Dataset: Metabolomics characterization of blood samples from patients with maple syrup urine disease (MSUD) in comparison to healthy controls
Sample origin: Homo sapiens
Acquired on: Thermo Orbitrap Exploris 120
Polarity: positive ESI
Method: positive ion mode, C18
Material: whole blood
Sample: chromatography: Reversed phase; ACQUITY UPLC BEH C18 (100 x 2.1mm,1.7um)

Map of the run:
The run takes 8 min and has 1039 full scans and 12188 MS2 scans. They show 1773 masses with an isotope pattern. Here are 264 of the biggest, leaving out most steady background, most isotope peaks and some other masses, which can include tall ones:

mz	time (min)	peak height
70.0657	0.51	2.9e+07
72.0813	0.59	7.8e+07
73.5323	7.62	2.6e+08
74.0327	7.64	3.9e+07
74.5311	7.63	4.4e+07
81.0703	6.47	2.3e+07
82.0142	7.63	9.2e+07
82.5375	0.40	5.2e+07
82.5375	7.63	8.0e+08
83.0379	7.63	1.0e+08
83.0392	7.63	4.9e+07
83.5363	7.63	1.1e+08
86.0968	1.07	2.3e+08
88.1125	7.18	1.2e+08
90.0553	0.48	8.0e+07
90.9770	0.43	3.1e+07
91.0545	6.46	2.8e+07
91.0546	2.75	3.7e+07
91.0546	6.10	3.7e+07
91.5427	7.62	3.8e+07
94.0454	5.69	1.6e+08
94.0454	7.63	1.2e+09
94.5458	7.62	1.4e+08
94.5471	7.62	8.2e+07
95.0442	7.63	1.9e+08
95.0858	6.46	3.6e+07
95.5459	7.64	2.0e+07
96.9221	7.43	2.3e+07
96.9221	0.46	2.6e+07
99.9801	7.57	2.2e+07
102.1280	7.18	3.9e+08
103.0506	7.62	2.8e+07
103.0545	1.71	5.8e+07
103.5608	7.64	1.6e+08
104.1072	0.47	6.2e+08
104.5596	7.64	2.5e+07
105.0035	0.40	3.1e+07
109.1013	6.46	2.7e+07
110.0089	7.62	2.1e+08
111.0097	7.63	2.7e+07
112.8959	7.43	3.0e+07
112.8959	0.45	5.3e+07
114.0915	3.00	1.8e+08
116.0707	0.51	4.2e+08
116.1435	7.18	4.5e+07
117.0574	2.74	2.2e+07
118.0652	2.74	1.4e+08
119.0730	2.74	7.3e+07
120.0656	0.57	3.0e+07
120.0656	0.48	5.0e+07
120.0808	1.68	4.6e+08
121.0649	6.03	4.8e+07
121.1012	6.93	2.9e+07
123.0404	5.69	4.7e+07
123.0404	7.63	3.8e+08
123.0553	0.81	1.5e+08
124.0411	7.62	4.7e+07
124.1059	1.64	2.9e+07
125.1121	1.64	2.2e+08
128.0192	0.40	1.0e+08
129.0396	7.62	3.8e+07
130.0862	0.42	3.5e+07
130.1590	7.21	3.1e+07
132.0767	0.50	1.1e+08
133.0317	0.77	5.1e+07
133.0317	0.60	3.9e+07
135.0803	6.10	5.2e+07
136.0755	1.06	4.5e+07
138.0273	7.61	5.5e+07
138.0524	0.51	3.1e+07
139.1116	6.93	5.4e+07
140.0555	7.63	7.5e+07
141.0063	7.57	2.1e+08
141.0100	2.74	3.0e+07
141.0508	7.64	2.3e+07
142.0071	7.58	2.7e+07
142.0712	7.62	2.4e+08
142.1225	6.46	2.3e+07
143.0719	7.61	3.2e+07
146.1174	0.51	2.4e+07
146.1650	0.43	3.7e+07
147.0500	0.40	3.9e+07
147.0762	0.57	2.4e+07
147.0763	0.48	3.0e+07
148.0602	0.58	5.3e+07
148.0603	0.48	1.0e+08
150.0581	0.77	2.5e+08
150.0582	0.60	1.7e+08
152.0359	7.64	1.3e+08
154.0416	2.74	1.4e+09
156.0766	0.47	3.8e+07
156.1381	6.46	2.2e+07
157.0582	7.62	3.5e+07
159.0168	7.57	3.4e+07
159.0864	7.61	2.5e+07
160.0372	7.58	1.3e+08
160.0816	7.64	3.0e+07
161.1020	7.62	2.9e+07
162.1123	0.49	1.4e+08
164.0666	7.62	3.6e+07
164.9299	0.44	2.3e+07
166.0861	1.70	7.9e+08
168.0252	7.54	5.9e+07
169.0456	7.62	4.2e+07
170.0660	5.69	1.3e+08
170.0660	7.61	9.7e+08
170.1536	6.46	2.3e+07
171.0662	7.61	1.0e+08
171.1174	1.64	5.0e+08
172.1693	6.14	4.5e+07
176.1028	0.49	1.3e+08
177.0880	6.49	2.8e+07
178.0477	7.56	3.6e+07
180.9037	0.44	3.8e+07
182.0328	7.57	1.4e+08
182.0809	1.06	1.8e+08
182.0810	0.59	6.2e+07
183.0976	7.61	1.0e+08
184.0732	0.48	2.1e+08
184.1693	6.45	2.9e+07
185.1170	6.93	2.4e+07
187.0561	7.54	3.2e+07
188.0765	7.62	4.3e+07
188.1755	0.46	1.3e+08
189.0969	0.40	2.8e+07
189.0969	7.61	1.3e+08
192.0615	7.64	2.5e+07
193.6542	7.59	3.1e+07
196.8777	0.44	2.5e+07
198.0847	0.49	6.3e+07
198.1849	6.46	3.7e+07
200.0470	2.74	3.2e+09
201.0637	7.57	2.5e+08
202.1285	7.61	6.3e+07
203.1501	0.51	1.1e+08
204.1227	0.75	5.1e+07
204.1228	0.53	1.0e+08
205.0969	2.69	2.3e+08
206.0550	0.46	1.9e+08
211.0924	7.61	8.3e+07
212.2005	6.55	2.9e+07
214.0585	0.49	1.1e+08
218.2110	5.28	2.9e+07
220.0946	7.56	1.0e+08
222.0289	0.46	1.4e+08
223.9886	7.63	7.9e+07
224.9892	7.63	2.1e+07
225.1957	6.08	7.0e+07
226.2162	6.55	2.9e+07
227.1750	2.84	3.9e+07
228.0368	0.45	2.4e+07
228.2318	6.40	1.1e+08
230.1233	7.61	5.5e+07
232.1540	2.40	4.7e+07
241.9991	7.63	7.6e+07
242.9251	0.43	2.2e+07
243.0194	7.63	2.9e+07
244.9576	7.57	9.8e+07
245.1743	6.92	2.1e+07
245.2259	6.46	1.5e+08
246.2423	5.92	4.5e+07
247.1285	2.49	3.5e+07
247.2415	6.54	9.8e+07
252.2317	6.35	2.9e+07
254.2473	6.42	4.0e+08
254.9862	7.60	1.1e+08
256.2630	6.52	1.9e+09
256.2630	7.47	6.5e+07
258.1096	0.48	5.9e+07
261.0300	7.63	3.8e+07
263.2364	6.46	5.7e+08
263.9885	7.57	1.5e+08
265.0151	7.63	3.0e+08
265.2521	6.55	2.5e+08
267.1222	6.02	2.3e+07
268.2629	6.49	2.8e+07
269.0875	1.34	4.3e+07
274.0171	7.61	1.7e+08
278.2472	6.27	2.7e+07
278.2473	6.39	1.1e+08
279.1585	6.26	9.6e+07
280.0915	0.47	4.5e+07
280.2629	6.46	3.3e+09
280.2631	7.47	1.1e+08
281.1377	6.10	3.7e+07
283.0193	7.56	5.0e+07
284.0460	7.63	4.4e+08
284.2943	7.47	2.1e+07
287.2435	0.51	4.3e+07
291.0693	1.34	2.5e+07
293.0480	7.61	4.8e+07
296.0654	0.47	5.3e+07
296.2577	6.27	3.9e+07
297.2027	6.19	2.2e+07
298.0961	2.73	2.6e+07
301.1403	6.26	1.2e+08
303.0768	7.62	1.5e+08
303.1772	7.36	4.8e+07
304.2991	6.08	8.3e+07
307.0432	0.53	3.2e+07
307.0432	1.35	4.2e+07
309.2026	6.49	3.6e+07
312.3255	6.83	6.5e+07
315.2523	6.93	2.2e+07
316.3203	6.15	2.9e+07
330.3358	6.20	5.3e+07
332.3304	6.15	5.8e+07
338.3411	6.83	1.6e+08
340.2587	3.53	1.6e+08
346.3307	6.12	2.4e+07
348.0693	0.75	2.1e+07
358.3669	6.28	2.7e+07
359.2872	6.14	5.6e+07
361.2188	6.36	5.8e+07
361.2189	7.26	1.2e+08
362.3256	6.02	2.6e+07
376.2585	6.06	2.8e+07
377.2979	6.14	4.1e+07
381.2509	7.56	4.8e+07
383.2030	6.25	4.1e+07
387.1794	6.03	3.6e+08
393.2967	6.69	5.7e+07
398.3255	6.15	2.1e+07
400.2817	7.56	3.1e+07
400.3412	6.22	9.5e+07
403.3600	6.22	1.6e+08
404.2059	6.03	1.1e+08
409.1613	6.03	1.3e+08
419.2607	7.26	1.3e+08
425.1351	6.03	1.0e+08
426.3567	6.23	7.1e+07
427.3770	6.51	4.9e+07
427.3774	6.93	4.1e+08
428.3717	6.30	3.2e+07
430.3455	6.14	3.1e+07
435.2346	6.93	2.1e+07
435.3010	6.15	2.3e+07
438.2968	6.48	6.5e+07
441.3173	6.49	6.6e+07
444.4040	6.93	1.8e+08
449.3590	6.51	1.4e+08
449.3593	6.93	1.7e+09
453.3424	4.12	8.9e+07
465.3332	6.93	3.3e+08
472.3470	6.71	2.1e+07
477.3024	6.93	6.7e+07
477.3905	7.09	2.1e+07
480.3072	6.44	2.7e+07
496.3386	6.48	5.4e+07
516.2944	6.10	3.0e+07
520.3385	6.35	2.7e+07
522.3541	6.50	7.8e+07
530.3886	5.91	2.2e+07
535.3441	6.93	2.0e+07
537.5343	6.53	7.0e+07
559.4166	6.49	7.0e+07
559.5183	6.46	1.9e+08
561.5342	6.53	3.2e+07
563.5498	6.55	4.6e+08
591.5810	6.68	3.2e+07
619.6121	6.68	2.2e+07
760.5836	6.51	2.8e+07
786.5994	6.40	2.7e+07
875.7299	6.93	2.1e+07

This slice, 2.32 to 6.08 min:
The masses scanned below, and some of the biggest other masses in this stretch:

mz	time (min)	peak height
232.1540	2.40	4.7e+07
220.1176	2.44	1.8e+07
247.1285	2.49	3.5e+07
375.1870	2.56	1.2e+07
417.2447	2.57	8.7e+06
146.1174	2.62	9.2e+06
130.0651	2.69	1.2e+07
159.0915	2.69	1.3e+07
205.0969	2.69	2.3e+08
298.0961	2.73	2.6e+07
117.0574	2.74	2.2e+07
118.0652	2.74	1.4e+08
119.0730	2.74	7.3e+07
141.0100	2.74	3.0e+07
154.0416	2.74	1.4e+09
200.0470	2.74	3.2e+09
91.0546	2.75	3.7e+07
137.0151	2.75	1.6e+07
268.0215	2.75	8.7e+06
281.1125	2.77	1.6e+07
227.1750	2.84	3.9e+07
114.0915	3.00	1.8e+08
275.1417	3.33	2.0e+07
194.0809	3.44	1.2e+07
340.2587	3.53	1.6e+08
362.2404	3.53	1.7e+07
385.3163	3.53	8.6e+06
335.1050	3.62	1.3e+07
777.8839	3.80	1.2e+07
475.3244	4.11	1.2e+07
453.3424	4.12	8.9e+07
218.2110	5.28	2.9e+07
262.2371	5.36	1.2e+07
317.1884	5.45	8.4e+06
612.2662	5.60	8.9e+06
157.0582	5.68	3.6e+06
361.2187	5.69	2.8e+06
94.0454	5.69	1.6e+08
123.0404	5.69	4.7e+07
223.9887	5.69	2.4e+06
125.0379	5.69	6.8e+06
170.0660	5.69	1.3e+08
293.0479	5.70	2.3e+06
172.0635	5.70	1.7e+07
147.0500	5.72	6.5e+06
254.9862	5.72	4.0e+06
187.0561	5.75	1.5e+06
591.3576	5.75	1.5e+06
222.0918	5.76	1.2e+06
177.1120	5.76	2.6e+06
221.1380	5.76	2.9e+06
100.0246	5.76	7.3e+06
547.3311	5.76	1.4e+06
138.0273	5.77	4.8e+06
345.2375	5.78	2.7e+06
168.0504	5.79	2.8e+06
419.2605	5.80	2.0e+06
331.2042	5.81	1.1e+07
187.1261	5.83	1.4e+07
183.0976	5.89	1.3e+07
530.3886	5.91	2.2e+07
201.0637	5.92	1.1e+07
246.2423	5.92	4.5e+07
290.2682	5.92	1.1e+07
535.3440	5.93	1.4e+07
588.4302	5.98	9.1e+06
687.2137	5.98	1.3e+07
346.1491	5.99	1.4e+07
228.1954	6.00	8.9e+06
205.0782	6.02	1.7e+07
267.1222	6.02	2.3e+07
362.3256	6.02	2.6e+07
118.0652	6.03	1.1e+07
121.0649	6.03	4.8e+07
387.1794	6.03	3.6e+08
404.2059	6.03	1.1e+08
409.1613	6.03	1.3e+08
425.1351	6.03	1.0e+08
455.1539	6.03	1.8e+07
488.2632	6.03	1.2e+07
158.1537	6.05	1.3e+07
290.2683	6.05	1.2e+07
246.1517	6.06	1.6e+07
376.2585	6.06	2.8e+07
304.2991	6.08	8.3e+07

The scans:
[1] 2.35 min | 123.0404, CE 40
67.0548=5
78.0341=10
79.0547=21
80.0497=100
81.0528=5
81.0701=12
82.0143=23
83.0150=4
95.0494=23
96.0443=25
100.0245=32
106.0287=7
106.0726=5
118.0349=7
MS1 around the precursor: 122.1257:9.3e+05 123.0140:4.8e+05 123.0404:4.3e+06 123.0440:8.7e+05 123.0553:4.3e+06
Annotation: Reads as magnesium adduct ion (MgC4H7N2O+). The spectrum may be mixed.

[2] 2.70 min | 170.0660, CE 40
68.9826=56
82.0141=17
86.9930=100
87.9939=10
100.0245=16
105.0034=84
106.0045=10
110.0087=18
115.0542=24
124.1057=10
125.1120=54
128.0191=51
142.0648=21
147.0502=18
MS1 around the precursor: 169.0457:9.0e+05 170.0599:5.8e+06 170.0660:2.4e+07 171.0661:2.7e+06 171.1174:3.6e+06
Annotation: Reads as magnesium adduct ion (MgC6H12NO3+).

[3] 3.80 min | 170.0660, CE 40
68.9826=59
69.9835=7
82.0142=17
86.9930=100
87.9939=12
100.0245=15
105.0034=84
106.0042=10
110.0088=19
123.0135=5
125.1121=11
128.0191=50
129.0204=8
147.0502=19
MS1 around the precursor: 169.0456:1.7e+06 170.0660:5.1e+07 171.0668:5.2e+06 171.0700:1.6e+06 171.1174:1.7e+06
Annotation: Reads as magnesium adduct ion (MgC6H12NO3+).

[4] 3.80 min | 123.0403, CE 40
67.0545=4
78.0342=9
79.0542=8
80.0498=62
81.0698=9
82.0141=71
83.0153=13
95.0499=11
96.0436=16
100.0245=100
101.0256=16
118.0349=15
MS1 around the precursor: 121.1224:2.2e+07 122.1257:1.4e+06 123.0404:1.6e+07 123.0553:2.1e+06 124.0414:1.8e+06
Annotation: Reads as magnesium adduct ion (MgC4H7N2O+).

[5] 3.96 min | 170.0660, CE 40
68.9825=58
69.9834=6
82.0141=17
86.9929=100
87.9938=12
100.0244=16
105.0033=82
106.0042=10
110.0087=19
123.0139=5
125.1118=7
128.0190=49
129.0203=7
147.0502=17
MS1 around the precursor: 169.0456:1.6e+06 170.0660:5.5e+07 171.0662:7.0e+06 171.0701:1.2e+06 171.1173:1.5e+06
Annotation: Reads as magnesium adduct ion (MgC6H12NO3+).

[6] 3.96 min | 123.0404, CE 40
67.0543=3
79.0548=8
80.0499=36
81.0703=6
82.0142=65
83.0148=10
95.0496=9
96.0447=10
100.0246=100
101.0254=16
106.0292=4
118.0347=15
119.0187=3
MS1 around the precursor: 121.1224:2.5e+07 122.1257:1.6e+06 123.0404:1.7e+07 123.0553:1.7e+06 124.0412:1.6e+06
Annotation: Reads as magnesium adduct ion (MgC4H7N2O+).

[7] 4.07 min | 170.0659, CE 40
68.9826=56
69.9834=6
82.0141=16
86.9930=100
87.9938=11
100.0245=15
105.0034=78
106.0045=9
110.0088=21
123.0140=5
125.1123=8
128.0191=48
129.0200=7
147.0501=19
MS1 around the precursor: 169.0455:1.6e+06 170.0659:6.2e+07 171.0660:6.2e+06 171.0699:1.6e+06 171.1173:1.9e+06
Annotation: Reads as magnesium adduct ion (MgC6H12NO3+).

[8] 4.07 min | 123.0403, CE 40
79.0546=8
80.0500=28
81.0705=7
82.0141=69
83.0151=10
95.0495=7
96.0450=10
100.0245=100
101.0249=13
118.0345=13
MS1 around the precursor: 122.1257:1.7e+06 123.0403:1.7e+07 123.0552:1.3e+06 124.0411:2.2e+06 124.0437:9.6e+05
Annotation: Reads as magnesium adduct ion (MgC4H7N2O+).

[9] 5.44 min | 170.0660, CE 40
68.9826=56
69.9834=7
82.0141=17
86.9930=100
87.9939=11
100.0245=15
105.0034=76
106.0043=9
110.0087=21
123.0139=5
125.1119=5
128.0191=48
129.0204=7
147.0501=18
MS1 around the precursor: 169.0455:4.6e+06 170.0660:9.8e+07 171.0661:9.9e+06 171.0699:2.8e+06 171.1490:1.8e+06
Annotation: Reads as magnesium adduct ion (MgC6H12NO3+).

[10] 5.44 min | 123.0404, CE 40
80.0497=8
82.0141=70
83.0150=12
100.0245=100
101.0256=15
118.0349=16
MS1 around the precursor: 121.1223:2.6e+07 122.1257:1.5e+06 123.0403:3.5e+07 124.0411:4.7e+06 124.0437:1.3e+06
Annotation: Reads as magnesium adduct ion (MgC4H7N2O+).

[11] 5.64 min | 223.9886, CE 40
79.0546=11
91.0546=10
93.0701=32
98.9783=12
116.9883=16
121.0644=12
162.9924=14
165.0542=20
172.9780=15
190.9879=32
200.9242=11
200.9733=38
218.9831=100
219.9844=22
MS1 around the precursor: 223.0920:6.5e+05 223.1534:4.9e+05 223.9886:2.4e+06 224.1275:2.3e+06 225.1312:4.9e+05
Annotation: Unassigned.

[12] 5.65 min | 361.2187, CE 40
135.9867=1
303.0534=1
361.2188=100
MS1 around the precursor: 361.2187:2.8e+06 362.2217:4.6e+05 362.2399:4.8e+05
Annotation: Composition C16H34NaO7+; not identified further. Another ion of the same compound would help confirm this.

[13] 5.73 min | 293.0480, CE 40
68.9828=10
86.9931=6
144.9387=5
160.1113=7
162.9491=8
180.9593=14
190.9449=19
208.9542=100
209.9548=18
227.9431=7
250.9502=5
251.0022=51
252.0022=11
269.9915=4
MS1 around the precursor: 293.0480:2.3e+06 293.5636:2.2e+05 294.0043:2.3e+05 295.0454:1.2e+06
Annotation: Reads as inorganic or metal-containing ion.

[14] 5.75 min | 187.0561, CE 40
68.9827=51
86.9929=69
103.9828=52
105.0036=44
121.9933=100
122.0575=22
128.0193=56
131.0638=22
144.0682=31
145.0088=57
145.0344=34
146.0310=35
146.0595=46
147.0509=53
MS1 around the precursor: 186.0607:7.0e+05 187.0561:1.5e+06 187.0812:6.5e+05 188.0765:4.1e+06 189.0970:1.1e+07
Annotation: Neutral losses: C3H6 to 145.0088.

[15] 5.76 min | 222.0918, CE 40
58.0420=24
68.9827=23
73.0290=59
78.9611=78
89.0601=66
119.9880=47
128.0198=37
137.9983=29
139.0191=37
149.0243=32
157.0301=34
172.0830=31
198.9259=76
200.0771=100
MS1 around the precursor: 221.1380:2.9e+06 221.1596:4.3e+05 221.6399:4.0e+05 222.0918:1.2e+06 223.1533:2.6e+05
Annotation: By mass alone: 89.0601 C4H9O2+, 73.0290 C3H5O2+. Commonly read as 89.0601 (polyethylene glycol unit), though other structures fit.

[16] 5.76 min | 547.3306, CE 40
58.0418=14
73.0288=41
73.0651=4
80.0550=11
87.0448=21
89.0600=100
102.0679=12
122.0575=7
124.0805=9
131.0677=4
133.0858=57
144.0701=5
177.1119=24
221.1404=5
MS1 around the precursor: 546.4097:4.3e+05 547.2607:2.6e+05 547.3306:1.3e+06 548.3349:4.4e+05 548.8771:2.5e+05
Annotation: Likely dodecaethylene glycol, OCCOCCOCCOCCOCCOCCOCCOCCOCCOCCOCCOCCO (C24H50O13, [M+H]+). The spectrum may be mixed.
Structure candidates for C24H50O13 [M+H]+, most likely first: dodecaethylene glycol, OCCOCCOCCOCCOCCOCCOCCOCCOCCOCCOCCOCCO, p=77%; something else, p=23%
Assigned peaks: 73.0288 C3H5O2+; 73.0651 C4H9O+; 87.0448 C4H7O2+; 89.0600 C4H9O2+ (piece *CCOCCO); 133.0858 C6H13O3+ (piece *CCOCCOCCO); 177.1119 C8H17O4+ (piece *CCOCCOCCOCCO)

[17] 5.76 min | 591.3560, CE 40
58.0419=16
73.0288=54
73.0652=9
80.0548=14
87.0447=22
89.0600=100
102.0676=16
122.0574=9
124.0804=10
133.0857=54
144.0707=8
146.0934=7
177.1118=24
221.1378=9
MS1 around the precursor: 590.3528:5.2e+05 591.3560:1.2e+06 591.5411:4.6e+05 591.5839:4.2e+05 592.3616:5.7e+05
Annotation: [M+H]+ of C26H54O14; best candidate, uncertain: HO-PEG13-OH, OCCOCCOCCOCCOCCOCCOCCOCCOCCOCCOCCOCCOCCO. The spectrum may be mixed.
Structure candidates for C26H54O14 [M+H]+, most likely first: HO-PEG13-OH, OCCOCCOCCOCCOCCOCCOCCOCCOCCOCCOCCOCCOCCO, p=59%; something else, p=41%
Assigned peaks: 73.0288 C3H5O2+; 73.0652 C4H9O+; 87.0447 C4H7O2+; 89.0600 C4H9O2+; 133.0857 C6H13O3+; 177.1118 C8H17O4+; 221.1378 C10H21O5+

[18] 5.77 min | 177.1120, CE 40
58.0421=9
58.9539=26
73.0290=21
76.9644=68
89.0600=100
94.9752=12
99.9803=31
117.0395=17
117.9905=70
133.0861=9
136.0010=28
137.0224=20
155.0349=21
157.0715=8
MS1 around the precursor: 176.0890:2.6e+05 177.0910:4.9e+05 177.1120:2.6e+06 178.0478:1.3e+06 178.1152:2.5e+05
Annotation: Ion formula probably C8H17O4+. Much of the strong signal is not assigned to this ion.

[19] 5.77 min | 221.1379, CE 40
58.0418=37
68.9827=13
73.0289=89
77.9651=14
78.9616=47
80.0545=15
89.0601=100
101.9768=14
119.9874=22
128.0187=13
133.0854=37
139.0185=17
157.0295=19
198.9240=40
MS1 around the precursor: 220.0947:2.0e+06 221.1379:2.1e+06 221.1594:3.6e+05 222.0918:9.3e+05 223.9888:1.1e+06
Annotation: Likely formula C10H20O5 ([M+H]+, ion C10H21O5+).
Structure candidates for C10H20O5 [M+H]+, most likely first: 15-Crown-5, C1COCCOCCOCCOCCO1, p=46%; something else, p=54%
Assigned peaks: 73.0289 C3H5O2+; 89.0601 C4H9O2+; 133.0854 C6H13O3+ (loss of C4H8O2)

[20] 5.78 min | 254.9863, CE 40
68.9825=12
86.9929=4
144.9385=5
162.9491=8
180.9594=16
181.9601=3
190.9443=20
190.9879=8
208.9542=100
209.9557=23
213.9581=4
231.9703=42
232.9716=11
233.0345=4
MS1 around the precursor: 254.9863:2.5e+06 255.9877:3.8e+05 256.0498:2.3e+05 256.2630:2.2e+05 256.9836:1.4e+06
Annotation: Reads as inorganic or metal-containing ion.

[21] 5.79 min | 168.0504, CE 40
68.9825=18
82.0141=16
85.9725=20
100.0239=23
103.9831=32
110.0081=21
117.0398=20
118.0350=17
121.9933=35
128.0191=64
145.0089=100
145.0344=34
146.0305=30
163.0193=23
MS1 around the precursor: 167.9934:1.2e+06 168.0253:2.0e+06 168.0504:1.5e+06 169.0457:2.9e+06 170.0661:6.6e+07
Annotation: Reads as magnesium adduct ion (MgC6H10NO3+). The spectrum may be mixed.

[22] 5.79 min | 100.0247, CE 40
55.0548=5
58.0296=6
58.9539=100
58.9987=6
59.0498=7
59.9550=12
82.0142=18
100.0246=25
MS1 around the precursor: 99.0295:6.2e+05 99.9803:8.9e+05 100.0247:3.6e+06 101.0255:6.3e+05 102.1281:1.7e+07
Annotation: Neutral losses: H2O to 82.0142.

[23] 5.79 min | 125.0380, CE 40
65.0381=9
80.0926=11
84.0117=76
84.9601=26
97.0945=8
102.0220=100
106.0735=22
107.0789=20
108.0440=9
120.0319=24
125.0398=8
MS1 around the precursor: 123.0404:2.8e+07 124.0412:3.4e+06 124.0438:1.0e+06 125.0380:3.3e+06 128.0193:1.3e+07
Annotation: Reads as calcium adduct ion (CaC4H9N2+).

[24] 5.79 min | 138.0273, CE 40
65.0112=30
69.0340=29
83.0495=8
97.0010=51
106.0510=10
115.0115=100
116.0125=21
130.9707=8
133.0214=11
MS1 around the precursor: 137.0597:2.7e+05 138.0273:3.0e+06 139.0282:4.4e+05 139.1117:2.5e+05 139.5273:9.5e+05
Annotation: Reads as magnesium adduct ion (MgC4H6N2O2+).

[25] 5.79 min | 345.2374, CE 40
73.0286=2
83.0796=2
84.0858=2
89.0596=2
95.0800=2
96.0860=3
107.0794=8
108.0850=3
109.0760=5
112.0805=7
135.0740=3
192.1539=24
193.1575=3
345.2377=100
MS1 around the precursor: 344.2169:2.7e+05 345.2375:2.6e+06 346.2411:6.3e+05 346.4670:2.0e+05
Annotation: By mass alone: 109.0760 C6H9N2+, 89.0596 C4H9O2+, 73.0286 C3H5O2+.

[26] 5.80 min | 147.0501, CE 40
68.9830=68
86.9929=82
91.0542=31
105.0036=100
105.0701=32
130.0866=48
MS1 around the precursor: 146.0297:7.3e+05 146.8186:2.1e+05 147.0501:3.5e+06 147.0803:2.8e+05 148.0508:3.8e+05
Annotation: Reads as magnesium adduct ion (MgC4H11O4+).

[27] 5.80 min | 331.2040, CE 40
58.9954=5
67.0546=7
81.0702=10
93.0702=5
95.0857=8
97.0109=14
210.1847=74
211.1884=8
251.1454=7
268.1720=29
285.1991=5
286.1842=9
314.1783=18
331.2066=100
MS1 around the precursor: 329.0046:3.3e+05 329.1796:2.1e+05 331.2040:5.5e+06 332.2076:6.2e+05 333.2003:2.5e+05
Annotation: Likely formula C16H30N2O3S ([M+H]+, ion C16H31N2O3S+).
Assigned peaks: 58.9954 C2H3S+; 67.0546 C5H7+; 81.0702 C6H9+; 93.0702 C7H9+; 95.0857 C7H11+; 97.0109 C5H5S+; 210.1847 C13H24NO+; 285.1991 C15H29N2OS+ (loss of CH2O2); 286.1842 C15H28NO2S+ (loss of CH3NO); 314.1783 C16H28NO3S+ (loss of NH3); 331.2066 C16H31N2O3S+ (precursor)

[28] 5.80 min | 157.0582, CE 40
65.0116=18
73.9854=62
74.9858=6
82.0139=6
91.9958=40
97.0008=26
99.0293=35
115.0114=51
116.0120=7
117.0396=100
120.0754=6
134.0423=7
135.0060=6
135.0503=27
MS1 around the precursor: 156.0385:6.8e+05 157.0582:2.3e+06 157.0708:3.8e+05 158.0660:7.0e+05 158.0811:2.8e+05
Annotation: Reads as magnesium adduct ion (MgC5H11NO3+).

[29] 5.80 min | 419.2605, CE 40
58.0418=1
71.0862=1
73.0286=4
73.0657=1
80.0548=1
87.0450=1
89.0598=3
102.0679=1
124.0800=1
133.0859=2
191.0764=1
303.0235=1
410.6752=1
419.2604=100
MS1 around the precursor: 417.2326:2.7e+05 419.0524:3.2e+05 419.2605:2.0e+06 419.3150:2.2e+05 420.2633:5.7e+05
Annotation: Likely formula C19H40O8 ([M+Na]+, ion C19H40NaO8+). Class: Organooxygen compounds. Another ion of the same compound would help confirm this.
Assigned peaks: 71.0862 C5H11+; 73.0286 C3H5O2+; 73.0657 C4H9O+; 87.0450 C4H7O2+; 89.0598 C4H9O2+; 133.0859 C6H13O3+; 419.2604 C19H40NaO8+ (precursor)

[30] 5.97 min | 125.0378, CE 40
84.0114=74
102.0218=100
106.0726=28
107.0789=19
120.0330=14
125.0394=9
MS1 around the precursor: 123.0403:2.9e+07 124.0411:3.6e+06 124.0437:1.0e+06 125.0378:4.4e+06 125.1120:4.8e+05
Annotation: Reads as calcium adduct ion (CaC4H9N2+).

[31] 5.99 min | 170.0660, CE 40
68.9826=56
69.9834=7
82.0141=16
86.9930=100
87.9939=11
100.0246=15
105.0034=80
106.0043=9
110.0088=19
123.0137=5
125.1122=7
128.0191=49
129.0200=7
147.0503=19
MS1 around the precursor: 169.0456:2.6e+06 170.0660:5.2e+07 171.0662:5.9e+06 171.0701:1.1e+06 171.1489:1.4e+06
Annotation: Reads as magnesium adduct ion (MgC6H12NO3+).

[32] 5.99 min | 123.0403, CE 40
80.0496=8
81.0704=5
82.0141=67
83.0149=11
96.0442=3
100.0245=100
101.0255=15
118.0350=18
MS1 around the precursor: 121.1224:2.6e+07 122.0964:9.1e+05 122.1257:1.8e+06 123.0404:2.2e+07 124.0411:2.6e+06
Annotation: Reads as magnesium adduct ion (MgC4H7N2O+).

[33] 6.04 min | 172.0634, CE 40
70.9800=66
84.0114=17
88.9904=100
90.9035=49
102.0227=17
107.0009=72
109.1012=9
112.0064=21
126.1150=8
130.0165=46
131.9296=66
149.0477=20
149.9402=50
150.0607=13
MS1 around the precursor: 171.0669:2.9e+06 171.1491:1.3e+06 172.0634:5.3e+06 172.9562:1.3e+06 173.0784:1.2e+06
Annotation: Neutral losses: C3H6 to 130.0165. By mass alone: 109.1012 C8H13+.

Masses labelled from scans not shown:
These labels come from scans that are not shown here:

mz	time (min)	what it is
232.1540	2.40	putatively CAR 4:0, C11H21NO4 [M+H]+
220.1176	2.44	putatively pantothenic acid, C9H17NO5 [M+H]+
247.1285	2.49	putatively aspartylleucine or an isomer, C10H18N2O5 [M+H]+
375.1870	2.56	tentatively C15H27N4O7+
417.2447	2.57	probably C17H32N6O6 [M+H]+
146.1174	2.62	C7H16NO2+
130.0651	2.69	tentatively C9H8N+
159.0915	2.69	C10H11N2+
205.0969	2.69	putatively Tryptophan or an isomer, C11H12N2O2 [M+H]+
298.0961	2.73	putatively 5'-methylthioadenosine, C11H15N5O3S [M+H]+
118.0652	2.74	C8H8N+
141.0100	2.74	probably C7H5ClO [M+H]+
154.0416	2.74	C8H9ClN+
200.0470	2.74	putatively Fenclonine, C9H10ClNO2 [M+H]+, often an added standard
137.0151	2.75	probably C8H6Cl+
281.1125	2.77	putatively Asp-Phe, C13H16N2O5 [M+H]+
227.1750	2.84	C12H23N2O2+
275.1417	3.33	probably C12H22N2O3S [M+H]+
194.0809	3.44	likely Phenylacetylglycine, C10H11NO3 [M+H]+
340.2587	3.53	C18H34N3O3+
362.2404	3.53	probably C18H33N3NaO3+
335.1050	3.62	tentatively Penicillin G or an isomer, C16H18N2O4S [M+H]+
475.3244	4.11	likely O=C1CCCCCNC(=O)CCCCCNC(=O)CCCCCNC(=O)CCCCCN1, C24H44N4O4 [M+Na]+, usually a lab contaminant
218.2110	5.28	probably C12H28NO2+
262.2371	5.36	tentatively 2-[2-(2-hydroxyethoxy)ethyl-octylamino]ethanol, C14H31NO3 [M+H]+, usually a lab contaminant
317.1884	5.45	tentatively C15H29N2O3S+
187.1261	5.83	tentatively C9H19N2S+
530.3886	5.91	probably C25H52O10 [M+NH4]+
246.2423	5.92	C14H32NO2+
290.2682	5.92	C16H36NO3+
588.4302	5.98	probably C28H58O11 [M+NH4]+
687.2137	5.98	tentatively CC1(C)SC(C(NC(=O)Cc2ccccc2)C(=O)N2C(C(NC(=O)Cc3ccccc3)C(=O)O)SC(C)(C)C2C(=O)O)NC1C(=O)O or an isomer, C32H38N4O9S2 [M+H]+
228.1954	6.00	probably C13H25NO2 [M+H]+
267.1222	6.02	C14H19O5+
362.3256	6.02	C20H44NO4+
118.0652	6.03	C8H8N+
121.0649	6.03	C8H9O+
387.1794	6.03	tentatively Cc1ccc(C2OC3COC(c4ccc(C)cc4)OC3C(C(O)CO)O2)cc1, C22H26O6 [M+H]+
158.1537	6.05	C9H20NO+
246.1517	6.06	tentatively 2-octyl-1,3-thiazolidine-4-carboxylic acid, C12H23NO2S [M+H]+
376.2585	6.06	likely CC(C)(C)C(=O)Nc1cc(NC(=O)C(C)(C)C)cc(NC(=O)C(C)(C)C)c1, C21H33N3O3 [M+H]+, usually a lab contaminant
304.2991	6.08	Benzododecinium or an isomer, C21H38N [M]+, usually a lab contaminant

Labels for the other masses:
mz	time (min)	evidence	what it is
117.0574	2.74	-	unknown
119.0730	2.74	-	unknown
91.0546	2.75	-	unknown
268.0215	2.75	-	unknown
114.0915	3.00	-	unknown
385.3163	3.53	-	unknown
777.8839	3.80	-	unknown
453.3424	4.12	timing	probably [M+H]+ of the molecule that gives 475.3244 (likely O=C1CCCCCNC(=O)CCCCCNC(=O)CCCCCNC(=O)CCCCCN1), usually a lab contaminant
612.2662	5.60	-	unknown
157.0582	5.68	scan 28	probably a magnesium adduct ion
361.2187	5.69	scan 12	probably C16H34NaO7+
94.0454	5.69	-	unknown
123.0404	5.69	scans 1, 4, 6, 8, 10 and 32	probably a magnesium adduct ion
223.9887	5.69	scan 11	unknown
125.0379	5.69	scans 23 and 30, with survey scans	probably an isotope peak of 123.0404
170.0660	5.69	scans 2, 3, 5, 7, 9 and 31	probably a magnesium adduct ion
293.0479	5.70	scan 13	probably an inorganic or metal-containing ion
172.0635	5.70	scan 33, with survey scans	probably an isotope peak of 170.0660
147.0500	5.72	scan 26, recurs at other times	probably a magnesium adduct ion (perhaps background, or a peak's tail)
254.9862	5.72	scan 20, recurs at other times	probably an inorganic or metal-containing ion (perhaps background, or a peak's tail)
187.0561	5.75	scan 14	unknown
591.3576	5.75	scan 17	tentatively HO-PEG13-OH, C26H54O14 [M+H]+ (the spectrum may be mixed), usually a lab contaminant
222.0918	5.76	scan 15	unknown
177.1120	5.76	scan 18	tentatively C8H17O4+ (the spectrum may be mixed)
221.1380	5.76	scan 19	probably C10H20O5 [M+H]+
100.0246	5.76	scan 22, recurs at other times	unknown (perhaps background, or a peak's tail)
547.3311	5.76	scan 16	likely dodecaethylene glycol, C24H50O13 [M+H]+ (the spectrum may be mixed), usually a lab contaminant
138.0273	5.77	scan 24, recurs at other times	probably a magnesium adduct ion (perhaps background, or a peak's tail)
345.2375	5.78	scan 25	unknown
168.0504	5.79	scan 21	probably a magnesium adduct ion
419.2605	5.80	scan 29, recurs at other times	probably C19H40O8 [M+Na]+ (perhaps background, or a peak's tail)
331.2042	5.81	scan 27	probably C16H30N2O3S [M+H]+
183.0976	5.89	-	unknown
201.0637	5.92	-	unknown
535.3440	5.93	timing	probably [M+Na]+ of the molecule that gives 530.3886 (C25H52O10)
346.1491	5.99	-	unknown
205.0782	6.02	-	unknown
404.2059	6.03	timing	probably [M+NH4]+ of the molecule that gives 387.1794 (C22H26O6)
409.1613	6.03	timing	probably [M+Na]+ of the molecule that gives 387.1794 (C22H26O6)
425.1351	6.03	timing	probably [M+K]+ of the molecule that gives 387.1794 (C22H26O6)
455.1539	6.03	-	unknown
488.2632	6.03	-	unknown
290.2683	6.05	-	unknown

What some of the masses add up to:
- At 4.11 min, 2 masses probably come from one molecule, likely O=C1CCCCCNC(=O)CCCCCNC(=O)CCCCCNC(=O)CCCCCN1 (C24H44N4O4), usually a lab contaminant: 475.3244 [M+Na]+ and 453.3424 [M+H]+.
- At 5.91 min, 2 masses probably come from one molecule, C25H52O10: 530.3886 [M+NH4]+ and 535.3440 [M+Na]+.
- At 6.03 min, 4 masses probably come from one molecule, tentatively Cc1ccc(C2OC3COC(c4ccc(C)cc4)OC3C(C(O)CO)O2)cc1 (C22H26O6): 387.1794 [M+H]+, 409.1613 [M+Na]+, 404.2059 [M+NH4]+ and 425.1351 [M+K]+.